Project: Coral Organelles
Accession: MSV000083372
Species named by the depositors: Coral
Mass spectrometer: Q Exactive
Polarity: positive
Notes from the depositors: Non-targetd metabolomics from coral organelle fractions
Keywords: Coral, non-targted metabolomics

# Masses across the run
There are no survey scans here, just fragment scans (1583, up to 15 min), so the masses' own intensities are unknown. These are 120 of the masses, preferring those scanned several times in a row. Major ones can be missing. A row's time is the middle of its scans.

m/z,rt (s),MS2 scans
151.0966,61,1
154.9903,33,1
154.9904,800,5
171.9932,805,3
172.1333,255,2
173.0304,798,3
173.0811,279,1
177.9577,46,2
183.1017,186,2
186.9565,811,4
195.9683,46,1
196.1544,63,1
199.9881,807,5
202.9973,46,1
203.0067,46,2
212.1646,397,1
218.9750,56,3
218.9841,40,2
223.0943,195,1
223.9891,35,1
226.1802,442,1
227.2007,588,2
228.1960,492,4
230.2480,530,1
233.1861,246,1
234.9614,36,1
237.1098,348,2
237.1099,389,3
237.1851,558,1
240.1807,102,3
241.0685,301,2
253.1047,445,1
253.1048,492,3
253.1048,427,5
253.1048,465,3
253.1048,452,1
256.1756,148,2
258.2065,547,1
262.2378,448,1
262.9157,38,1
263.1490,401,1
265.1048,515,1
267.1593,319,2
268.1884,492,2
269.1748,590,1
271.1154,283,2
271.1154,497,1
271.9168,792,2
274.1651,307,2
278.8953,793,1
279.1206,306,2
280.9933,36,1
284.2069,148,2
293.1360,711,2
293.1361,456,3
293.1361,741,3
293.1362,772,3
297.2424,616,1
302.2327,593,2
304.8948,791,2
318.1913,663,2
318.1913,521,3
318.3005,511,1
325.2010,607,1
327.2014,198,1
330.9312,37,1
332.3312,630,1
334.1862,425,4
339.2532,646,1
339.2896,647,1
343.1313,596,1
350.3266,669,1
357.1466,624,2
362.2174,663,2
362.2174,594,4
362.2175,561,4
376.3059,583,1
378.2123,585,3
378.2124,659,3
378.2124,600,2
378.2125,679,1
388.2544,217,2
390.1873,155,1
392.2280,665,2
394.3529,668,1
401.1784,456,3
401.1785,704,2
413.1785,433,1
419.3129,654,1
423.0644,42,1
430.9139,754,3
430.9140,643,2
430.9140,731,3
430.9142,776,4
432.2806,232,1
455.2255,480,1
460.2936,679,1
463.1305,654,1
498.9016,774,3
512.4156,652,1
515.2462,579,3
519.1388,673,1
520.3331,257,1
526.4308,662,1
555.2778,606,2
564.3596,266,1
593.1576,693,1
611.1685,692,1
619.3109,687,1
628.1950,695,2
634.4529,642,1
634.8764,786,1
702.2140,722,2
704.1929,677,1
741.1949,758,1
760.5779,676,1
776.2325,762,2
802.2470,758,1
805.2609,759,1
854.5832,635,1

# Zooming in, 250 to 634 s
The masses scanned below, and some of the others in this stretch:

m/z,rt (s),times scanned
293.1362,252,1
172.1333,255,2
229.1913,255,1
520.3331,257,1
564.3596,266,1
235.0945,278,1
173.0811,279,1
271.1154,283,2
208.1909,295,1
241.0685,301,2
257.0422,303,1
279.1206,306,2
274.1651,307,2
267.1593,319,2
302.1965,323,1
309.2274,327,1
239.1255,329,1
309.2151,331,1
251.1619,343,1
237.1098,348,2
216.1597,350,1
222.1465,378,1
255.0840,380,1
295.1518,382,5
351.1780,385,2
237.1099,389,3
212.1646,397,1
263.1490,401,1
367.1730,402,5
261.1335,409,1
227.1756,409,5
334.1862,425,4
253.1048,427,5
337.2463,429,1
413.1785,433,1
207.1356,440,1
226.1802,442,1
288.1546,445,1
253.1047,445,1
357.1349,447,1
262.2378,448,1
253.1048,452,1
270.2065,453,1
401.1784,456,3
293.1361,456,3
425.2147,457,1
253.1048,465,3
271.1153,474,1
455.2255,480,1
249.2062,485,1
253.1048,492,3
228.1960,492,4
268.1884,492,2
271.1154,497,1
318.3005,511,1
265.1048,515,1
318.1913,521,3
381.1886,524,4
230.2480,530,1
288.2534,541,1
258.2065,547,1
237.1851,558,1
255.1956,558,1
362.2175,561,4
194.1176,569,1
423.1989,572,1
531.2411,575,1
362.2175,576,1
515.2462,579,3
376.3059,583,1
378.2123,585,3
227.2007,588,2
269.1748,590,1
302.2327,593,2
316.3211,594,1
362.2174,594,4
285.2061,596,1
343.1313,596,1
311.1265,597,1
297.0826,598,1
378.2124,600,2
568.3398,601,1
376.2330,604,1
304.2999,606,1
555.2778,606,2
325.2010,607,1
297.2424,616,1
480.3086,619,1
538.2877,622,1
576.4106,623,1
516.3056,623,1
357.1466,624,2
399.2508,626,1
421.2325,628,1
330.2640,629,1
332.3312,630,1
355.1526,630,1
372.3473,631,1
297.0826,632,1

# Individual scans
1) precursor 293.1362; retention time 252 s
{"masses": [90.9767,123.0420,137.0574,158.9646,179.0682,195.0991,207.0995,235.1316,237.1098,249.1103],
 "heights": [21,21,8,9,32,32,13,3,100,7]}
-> Best ion formula, uncertain: C14H22NaO5+. Estimated probability 0.68.
Peak assignments: 249.1103 C12H18NaO4+ (C2H4O lost); 237.1098 C11H18NaO4+ (C3H4O lost); 207.0995 C10H16NaO3+ (C4H6O2 lost); 195.0991 C9H16NaO3+ (C5H6O2 lost); 179.0682 C8H12NaO3+; 137.0574 C6H10NaO2+

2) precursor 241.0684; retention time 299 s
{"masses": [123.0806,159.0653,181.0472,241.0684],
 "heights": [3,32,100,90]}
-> C9H14O6, seen as [M+Na]+; assigned to triacetin, CC(=O)OCC(COC(C)=O)OC(C)=O. Estimated probability 0.91.
Peak assignments: 241.0684 C9H14NaO6+ (precursor); 181.0472 C7H10NaO4+ (C2H4O2 lost); 159.0653 C7H11O4+ (C2H3NaO2 lost)
Structure candidates for C9H14O6 [M+Na]+, most likely first: triacetin, CC(=O)OCC(COC(C)=O)OC(C)=O 0.91; not listed 0.09

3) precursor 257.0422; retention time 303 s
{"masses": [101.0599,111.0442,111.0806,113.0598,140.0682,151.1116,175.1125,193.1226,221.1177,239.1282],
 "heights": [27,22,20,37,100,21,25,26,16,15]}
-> Elutes with scan 2, and together they fit one molecule, C9H14O6, as [M+Na]+ there and [M+K]+ here. Going by this scan only: Low-mass fragments fit 113.0598 C6H9O2+, 111.0442 C6H7O2+, 101.0599 C5H9O2+.

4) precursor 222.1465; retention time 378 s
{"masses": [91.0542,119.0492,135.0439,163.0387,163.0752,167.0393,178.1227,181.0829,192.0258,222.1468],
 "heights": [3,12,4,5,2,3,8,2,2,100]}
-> Best ion formula, uncertain: C11H21NNaO2+.

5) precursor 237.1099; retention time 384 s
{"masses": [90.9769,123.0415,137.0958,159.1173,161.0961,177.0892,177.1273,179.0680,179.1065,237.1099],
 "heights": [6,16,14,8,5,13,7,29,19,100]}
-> Likely formula C11H18O4 ([M+Na]+, ion C11H18NaO4+). Estimated probability 0.77.
Peak assignments: 237.1099 C11H18NaO4+ (precursor); 179.1065 C11H15O2+; 179.0680 C8H12NaO3+ (C3H6O lost); 177.0892 C9H14NaO2+ (C2H4O2 lost); 161.0961 C11H13O+; 137.0958 C9H13O+

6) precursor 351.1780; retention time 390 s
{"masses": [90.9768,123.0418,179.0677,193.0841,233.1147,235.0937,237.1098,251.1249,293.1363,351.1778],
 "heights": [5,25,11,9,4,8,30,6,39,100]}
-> Likely formula C17H28O6 ([M+Na]+, ion C17H28NaO6+). Estimated probability 0.84.
Peak assignments: 351.1778 C17H28NaO6+ (precursor); 293.1363 C14H22NaO5+ (C3H6O lost); 251.1249 C12H20NaO4+; 237.1098 C11H18NaO4+; 235.0937 C11H16NaO4+; 233.1147 C12H18NaO3+; 193.0841 C9H14NaO3+; 179.0677 C8H12NaO3+

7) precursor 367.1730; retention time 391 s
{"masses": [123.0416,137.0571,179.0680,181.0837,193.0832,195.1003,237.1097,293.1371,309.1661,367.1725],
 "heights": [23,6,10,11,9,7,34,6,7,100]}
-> Likely formula C17H28O7 ([M+Na]+, ion C17H28NaO7+). Estimated probability 0.81.
Peak assignments: 367.1725 C17H28NaO7+ (precursor); 293.1371 C14H22NaO5+ (C3H6O2 lost); 237.1097 C11H18NaO4+; 193.0832 C9H14NaO3+; 181.0837 C8H14NaO3+; 179.0680 C8H12NaO3+; 137.0571 C6H10NaO2+

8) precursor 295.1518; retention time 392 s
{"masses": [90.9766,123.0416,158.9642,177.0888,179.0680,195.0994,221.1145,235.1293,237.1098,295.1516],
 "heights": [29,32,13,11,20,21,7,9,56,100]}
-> Best ion formula, uncertain: C14H24NaO5+. Estimated probability 0.58.
Peak assignments: 295.1516 C14H24NaO5+ (precursor); 237.1098 C11H18NaO4+ (C3H6O lost); 221.1145 C11H18NaO3+ (C3H6O2 lost); 195.0994 C9H16NaO3+; 179.0680 C8H12NaO3+; 177.0888 C9H14NaO2+

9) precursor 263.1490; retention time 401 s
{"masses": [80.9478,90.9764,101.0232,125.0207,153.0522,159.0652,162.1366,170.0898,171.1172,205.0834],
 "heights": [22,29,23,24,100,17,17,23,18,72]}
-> Best ion formula, uncertain: C12H23O6+. This ion alone may not settle the call.

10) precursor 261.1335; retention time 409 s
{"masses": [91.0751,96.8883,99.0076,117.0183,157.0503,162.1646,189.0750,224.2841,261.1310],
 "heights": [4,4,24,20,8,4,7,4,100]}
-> Low-mass fragments fit 117.0183 C4H5O4+, 99.0076 C4H3O3+, 91.0751 C4H11O2+.

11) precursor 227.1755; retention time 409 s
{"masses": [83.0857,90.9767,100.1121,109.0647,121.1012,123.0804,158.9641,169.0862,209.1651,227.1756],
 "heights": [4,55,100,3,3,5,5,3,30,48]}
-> Likely formula C12H22N2O2 ([M+H]+, ion C12H23N2O2+). Estimated probability 0.84.
Peak assignments: 227.1756 C12H23N2O2+ (precursor); 209.1651 C12H21N2O+ (H2O lost); 100.1121 C6H14N+; 83.0857 C6H11+
Structure candidates for C12H22N2O2 [M+H]+, most likely first: 1,8-diazacyclotetradecane-2,7-dione, O=C1CCCCC(=O)NCCCCCCN1 0.55; not listed 0.45

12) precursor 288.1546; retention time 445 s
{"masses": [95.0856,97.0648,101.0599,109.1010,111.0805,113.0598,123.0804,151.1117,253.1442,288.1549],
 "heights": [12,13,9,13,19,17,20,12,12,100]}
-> Low-mass fragments fit 113.0598 C6H9O2+, 111.0805 C7H11O+, 109.1010 C8H13+, 101.0599 C5H9O2+, 97.0648 C6H9O+, 95.0856 C7H11+.

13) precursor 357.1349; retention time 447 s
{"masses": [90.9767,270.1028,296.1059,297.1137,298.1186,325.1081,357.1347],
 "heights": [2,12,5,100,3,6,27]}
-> Candidate ion formulas, none certain: C21H17N4O2+ 0.58. The first would be C21H16N4O2 as [M+H]+. If C21H17N4O2+: assigned ions: 325.1081 C20H13N4O+, 297.1137 C19H13N4+, 270.1028 C18H12N3+. Neutral losses: C2H4O2 to 297.1137.

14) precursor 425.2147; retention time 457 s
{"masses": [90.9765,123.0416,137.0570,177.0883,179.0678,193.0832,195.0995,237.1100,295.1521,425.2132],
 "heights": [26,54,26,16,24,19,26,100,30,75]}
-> Likely formula C20H34O8 ([M+Na]+, ion C20H34NaO8+). Estimated probability 0.89.
Peak assignments: 425.2132 C20H34NaO8+ (precursor); 295.1521 C14H24NaO5+; 237.1100 C11H18NaO4+; 195.0995 C9H16NaO3+; 193.0832 C9H14NaO3+; 179.0678 C8H12NaO3+; 177.0883 C9H14NaO2+; 137.0570 C6H10NaO2+

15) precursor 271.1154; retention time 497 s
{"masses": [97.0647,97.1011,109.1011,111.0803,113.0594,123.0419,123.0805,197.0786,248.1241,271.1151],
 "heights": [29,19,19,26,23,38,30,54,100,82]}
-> Likely formula C11H20O6 ([M+Na]+, ion C11H20NaO6+). Estimated probability 0.75.
Peak assignments: 271.1151 C11H20NaO6+ (precursor); 197.0786 C8H14NaO4+ (C3H6O2 lost); 113.0594 C6H9O2+; 111.0803 C7H11O+; 109.1011 C8H13+; 97.1011 C7H13+; 97.0647 C6H9O+

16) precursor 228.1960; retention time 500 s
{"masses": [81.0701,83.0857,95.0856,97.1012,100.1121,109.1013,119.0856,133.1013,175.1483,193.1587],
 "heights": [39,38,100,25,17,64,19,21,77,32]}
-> Composition C13H26NO2+; not identified further. Estimated probability 1.00. Likely class: Fatty Acyls.
Peak assignments: 193.1587 C13H21O+ (H2O + NH3 lost); 175.1483 C13H19+ (2 H2O + NH3 lost); 133.1013 C10H13+; 119.0856 C9H11+; 109.1013 C8H13+; 100.1121 C6H14N+; 97.1012 C7H13+; 95.0856 C7H11+; 83.0857 C6H11+; 81.0701 C6H9+

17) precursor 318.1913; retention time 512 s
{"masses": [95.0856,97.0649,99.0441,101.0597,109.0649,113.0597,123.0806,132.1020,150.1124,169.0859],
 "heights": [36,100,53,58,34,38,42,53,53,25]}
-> Composition C15H28NO6+; not identified further. Estimated probability 0.94.
Peak assignments: 169.0859 C9H13O3+; 150.1124 C6H16NO3+; 113.0597 C6H9O2+; 109.0649 C7H9O+; 101.0597 C5H9O2+; 99.0441 C5H7O2+; 97.0649 C6H9O+; 95.0856 C7H11+

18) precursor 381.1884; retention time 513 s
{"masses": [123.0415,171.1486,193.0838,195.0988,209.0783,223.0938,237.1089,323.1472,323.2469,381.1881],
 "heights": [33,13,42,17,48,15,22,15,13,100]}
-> Likely formula C18H30O7 ([M+Na]+, ion C18H30NaO7+). Estimated probability 0.91.
Peak assignments: 381.1881 C18H30NaO7+ (precursor); 323.1472 C15H24NaO6+ (C3H6O lost); 237.1089 C11H18NaO4+; 223.0938 C10H16NaO4+; 209.0783 C9H14NaO4+; 195.0988 C9H16NaO3+; 193.0838 C9H14NaO3+

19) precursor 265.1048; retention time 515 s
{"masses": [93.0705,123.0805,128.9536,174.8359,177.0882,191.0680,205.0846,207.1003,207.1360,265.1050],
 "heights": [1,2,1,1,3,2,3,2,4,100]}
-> Best ion formula, uncertain: C12H18NaO5+.

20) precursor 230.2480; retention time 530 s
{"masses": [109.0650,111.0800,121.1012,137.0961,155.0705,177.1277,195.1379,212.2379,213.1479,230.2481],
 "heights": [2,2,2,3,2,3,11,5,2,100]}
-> Best ion formula, uncertain: C14H32NO+.

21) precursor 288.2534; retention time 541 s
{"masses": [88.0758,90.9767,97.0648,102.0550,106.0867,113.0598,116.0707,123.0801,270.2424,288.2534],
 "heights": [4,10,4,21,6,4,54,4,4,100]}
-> [M+H]+ of C16H33NO3; a weak lead is 2-(dodecylamino)-3-hydroxybutanoic acid, CCCCCCCCCCCCNC(C(=O)O)C(C)O or something close to it. Estimated probability 0.50.
Peak assignments: 288.2534 C16H34NO3+ (precursor); 270.2424 C16H32NO2+ (H2O lost); 116.0707 C5H10NO2+; 113.0598 C6H9O2+; 106.0867 C4H12NO2+; 102.0550 C4H8NO2+; 97.0648 C6H9O+; 88.0758 C4H10NO+
Structure candidates for C16H33NO3 [M+H]+, most likely first: 2-(dodecylamino)-3-hydroxybutanoic acid, CCCCCCCCCCCCNC(C(=O)O)C(C)O 0.41; CCCCCCCCCCCCCNC(CO)C(=O)O 0.04; not listed 0.55

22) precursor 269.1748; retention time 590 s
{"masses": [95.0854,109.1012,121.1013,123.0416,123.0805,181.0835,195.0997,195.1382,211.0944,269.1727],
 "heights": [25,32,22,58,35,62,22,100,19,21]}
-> Composition C15H25O4+; not identified further. Estimated probability 0.94.
Peak assignments: 269.1727 C15H25O4+ (precursor); 195.1382 C12H19O2+ (C3H6O2 lost); 121.1013 C9H13+; 109.1012 C8H13+; 95.0854 C7H11+

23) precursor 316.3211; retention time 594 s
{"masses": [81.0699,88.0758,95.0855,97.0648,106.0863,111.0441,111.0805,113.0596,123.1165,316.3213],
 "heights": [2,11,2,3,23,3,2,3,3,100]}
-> Composition C19H42NO2+; not identified further. Estimated probability 1.00.
Peak assignments: 316.3213 C19H42NO2+ (precursor); 123.1165 C9H15+; 111.0805 C7H11O+; 97.0648 C6H9O+; 95.0855 C7H11+; 81.0699 C6H9+

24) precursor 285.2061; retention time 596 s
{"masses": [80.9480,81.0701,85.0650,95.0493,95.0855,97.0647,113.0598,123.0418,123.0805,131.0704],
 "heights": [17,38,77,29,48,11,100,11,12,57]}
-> Composition C16H29O4+; not identified further. Estimated probability 0.99.
Peak assignments: 131.0704 C6H11O3+; 113.0598 C6H9O2+; 97.0647 C6H9O+; 95.0855 C7H11+; 95.0493 C6H7O+; 85.0650 C5H9O+; 81.0701 C6H9+

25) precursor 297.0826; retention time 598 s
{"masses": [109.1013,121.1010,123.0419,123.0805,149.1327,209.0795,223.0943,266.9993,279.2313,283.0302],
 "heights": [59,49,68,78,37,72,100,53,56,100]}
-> Unassigned.

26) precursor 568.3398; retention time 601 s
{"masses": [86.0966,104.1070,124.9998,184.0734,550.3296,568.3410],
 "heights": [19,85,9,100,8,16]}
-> Fragments are those of a lysophosphatidylcholine. Mass fits LPC 22:6, C30H50NO7P, as [M+H]+.
Peak assignments: 568.3410 C30H51NO7P+ (precursor); 550.3296 C30H49NO6P+ (H2O lost); 184.0734 C5H15NO4P+; 124.9998 C2H6O4P+; 104.1070 C5H14NO+; 86.0966 C5H12N+

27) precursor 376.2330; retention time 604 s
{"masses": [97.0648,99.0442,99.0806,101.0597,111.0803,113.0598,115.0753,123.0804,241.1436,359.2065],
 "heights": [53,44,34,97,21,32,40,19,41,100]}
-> Likely formula C18H30O7 ([M+NH4]+, ion C18H34NO7+). Estimated probability 0.97.
Peak assignments: 359.2065 C18H31O7+ (NH3 lost); 241.1436 C13H21O4+; 115.0753 C6H11O2+; 113.0598 C6H9O2+; 111.0803 C7H11O+; 101.0597 C5H9O2+; 99.0806 C6H11O+; 99.0442 C5H7O2+; 97.0648 C6H9O+

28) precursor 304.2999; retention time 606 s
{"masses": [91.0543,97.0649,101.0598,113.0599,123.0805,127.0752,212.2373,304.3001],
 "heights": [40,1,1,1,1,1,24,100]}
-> Benzododecinium, CCCCCCCCCCCC[N+](C)(C)Cc1ccccc1 or a close isomer (C21H38N, [M]+). Estimated probability 0.96.
Peak assignments: 304.3001 C21H38N+ (precursor); 212.2373 C14H30N+ (C7H8 lost); 91.0543 C7H7+

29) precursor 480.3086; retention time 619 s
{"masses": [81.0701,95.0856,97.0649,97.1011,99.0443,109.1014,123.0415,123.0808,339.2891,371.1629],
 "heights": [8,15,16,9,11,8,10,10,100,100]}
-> LPE 18:1, C23H46NO7P, [M+H]+; lysophosphatidylethanolamine by its class-specific fragments. Double-bond position and branching are not determined.
Peak assignments: 339.2891 C21H39O3+; 109.1014 C8H13+; 99.0443 C5H7O2+; 97.1011 C7H13+; 97.0649 C6H9O+; 95.0856 C7H11+; 81.0701 C6H9+

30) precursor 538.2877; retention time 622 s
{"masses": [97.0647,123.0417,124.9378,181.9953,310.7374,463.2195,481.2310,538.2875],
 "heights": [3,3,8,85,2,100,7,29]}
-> Unassigned.

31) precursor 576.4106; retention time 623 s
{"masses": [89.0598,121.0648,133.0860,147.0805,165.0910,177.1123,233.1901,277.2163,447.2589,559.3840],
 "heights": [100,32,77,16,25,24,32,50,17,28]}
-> Tentatively Anapoe-X-114, CC(C)(C)CC(C)(C)c1ccc(OCCOCCOCCOCCOCCOCCOCCOCCO)cc1 (C30H54O9, [M+NH4]+). Estimated probability 0.53.
Peak assignments: 559.3840 C30H55O9+ (NH3 lost); 447.2589 C22H39O9+; 277.2163 C18H29O2+; 233.1901 C16H25O+; 177.1123 C8H17O4+; 165.0910 C10H13O2+; 147.0805 C10H11O+; 133.0860 C6H13O3+; 121.0648 C8H9O+; 89.0598 C4H9O2+
Structure candidates for C30H54O9 [M+NH4]+, most likely first: Anapoe-X-114, CC(C)(C)CC(C)(C)c1ccc(OCCOCCOCCOCCOCCOCCOCCOCCO)cc1 0.53; CCCCCCCCc1ccc(OCCOCCOCCOCCOCCOCCOCCOCCO)cc1 0.11; not listed 0.36

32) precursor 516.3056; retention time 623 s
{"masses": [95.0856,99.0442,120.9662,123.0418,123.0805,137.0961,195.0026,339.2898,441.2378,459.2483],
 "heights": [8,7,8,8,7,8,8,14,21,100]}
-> Likely the lipid LPE 19:1 (C24H48NO7P, [M+Na]+). Estimated probability 0.88.
Peak assignments: 459.2483 C21H41NaO7P+ (C3H7N lost); 441.2378 C21H39NaO6P+ (C3H9NO lost); 339.2898 C21H39O3+; 195.0026 C3H9NaO6P+; 137.0961 C9H13O+; 99.0442 C5H7O2+; 95.0856 C7H11+

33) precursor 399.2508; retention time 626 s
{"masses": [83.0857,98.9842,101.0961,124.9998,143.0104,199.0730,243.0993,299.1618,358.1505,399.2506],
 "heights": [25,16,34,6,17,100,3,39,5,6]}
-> [M+H]+ of Tri(butoxyethyl)phosphate (C18H39O7P); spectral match. O=P(OCCOCCCC)(OCCOCCCC)OCCOCCCC.
Peak assignments: 399.2506 C18H40O7P+ (precursor); 299.1618 C12H28O6P+; 243.0993 C8H20O6P+; 199.0730 C6H16O5P+; 143.0104 C2H8O5P+; 124.9998 C2H6O4P+; 101.0961 C6H13O+; 98.9842 H4O4P+; 83.0857 C6H11+

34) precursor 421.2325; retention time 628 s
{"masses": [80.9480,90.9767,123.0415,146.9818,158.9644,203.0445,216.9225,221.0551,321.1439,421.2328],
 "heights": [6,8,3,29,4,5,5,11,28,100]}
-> Elutes with scan 33, and together they fit one molecule, C18H39O7P, as [M+H]+ there and [M+Na]+ here. So this ion is probably C18H39NaO7P+.
Peak assignments: 421.2328 C18H39NaO7P+ (precursor); 321.1439 C12H27NaO6P+; 221.0551 C6H15NaO5P+; 203.0445 C6H13NaO4P+; 146.9818 C2H5NaO4P+
Structure candidates for C18H39O7P [M+Na]+, most likely first: Tri(butoxyethyl)phosphate, CCCCOCCOP(=O)(OCCOCCCC)OCCOCCCC 0.16; not listed 0.84

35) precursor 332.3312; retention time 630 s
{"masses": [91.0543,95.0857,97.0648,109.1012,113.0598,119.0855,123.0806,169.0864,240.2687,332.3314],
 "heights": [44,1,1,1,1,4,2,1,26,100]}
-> Benzyl-dimethyl-tetradecylammonium, CCCCCCCCCCCCCC[N+](C)(C)Cc1ccccc1 or a close isomer (C23H42N, [M]+). Estimated probability 0.97. Likely class: Benzene and substituted derivatives.
Peak assignments: 332.3314 C23H42N+ (precursor); 240.2687 C16H34N+ (C7H8 lost); 119.0855 C9H11+; 91.0543 C7H7+

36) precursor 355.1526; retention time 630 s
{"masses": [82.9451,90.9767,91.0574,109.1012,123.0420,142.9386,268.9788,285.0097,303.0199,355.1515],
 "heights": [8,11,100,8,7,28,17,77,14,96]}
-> Low-mass fragments fit 109.1012 C8H13+.

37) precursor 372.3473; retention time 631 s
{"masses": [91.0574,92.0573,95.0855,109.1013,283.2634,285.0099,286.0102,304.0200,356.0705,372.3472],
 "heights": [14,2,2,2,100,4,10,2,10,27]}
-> Composition C22H46NO3+; not identified further. Estimated probability 0.97.
Peak assignments: 372.3472 C22H46NO3+ (precursor); 283.2634 C18H35O2+ (C4H11NO lost)

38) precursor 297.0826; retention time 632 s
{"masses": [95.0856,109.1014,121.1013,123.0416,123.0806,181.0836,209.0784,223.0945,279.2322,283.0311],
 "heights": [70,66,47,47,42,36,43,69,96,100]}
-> Low-mass fragments fit 95.0856 C7H11+.

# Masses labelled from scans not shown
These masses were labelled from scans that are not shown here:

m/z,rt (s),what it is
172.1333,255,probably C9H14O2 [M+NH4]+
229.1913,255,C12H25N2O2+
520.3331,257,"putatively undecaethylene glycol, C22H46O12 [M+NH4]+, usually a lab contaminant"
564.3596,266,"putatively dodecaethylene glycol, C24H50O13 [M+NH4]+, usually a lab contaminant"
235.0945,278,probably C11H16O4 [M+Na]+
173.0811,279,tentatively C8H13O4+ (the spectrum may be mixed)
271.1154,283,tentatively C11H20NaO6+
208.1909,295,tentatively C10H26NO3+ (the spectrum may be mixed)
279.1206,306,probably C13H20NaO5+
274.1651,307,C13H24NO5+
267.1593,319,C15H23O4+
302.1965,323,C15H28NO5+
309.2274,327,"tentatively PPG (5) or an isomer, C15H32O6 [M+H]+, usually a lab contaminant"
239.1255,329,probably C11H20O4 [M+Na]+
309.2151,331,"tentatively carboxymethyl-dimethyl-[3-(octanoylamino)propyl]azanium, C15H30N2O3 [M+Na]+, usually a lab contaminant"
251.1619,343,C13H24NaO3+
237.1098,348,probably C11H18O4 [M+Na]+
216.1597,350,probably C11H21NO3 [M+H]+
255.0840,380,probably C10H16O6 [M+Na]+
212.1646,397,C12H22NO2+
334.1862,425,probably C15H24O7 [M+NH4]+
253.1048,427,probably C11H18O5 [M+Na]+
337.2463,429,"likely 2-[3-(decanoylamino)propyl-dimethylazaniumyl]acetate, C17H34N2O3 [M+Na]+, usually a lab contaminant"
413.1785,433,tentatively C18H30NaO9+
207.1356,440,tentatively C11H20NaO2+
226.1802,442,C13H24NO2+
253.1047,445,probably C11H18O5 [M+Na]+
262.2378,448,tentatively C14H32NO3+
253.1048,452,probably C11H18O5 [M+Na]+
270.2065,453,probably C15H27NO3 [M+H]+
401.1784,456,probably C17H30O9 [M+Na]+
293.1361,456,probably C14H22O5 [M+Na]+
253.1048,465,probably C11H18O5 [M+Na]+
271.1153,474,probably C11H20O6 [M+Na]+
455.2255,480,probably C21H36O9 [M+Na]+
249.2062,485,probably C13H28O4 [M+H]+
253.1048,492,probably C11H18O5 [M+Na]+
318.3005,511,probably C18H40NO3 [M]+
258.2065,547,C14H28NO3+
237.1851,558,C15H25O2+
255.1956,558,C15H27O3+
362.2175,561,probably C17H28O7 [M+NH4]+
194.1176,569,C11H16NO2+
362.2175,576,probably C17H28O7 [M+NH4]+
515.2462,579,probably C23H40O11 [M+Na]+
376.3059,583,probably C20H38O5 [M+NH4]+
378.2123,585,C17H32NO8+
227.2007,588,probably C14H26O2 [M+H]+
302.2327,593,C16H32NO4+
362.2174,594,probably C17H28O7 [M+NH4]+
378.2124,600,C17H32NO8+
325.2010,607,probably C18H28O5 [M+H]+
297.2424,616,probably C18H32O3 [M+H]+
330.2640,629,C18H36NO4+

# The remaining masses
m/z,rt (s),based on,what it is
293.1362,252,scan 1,tentatively C14H22NaO5+
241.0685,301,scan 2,"triacetin, C9H14O6 [M+Na]+"
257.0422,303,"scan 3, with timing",probably [M+K]+ of the molecule that gives 241.0685 (triacetin)
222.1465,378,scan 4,tentatively C11H21NNaO2+
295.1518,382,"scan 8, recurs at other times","tentatively C14H24NaO5+ (perhaps background, or a peak's tail)"
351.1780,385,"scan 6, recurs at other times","probably C17H28O6 [M+Na]+ (perhaps background, or a peak's tail)"
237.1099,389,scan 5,probably C11H18O4 [M+Na]+
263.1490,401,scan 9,tentatively C12H23O6+
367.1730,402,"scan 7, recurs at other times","probably C17H28O7 [M+Na]+ (perhaps background, or a peak's tail)"
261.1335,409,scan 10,not assigned
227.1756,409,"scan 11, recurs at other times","probably C12H22N2O2 [M+H]+ (perhaps background, or a peak's tail)"
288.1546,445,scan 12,not assigned
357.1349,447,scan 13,not assigned
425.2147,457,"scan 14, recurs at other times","probably C20H34O8 [M+Na]+ (perhaps background, or a peak's tail)"
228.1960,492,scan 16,C13H26NO2+
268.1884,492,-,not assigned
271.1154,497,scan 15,probably C11H20O6 [M+Na]+
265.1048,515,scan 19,tentatively C12H18NaO5+
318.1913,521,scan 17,C15H28NO6+
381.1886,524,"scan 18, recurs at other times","probably C18H30O7 [M+Na]+ (perhaps background, or a peak's tail)"
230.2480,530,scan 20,tentatively C14H32NO+
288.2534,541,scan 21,"tentatively 2-(dodecylamino)-3-hydroxybutanoic acid or an isomer, C16H33NO3 [M+H]+"
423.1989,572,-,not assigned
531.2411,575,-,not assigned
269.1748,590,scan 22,C15H25O4+
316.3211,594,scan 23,C19H42NO2+
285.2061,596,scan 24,C16H29O4+
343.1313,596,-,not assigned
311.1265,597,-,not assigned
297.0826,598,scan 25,not assigned
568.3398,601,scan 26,"LPC 22:6, C30H50NO7P [M+H]+"
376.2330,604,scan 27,probably C18H30O7 [M+NH4]+
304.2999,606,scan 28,"Benzododecinium or an isomer, C21H38N [M]+, usually a lab contaminant"
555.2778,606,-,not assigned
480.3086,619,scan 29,"LPE 18:1, C23H46NO7P [M+H]+"
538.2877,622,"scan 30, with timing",probably [M+2Na-H]+ of the molecule that gives 516.3056 (likely LPE 19:1)
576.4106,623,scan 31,"tentatively Anapoe-X-114, C30H54O9 [M+NH4]+, usually a lab contaminant"
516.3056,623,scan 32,"likely LPE 19:1, C24H48NO7P [M+Na]+"
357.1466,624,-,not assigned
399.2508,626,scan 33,"putatively Tri(butoxyethyl)phosphate, C18H39O7P [M+H]+, usually a lab contaminant"
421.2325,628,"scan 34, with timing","probably [M+Na]+ of the molecule that gives 399.2508 (putatively Tri(butoxyethyl)phosphate), usually a lab contaminant"
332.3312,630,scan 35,"Benzyl-dimethyl-tetradecylammonium or an isomer, C23H42N [M]+, usually a lab contaminant"
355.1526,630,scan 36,not assigned
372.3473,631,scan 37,C22H46NO3+
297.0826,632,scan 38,not assigned

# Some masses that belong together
- At 301 s, 2 masses probably come from one molecule, triacetin (C9H14O6): 241.0685 [M+Na]+ and 257.0422 [M+K]+.
- At 623 s, 2 masses probably come from one molecule, likely LPE 19:1 (C24H48NO7P): 516.3056 [M+Na]+ and 538.2877 [M+2Na-H]+.
- At 626 s, 2 masses probably come from one molecule, putatively Tri(butoxyethyl)phosphate (C18H39O7P), usually a lab contaminant: 399.2508 [M+H]+ and 421.2325 [M+Na]+.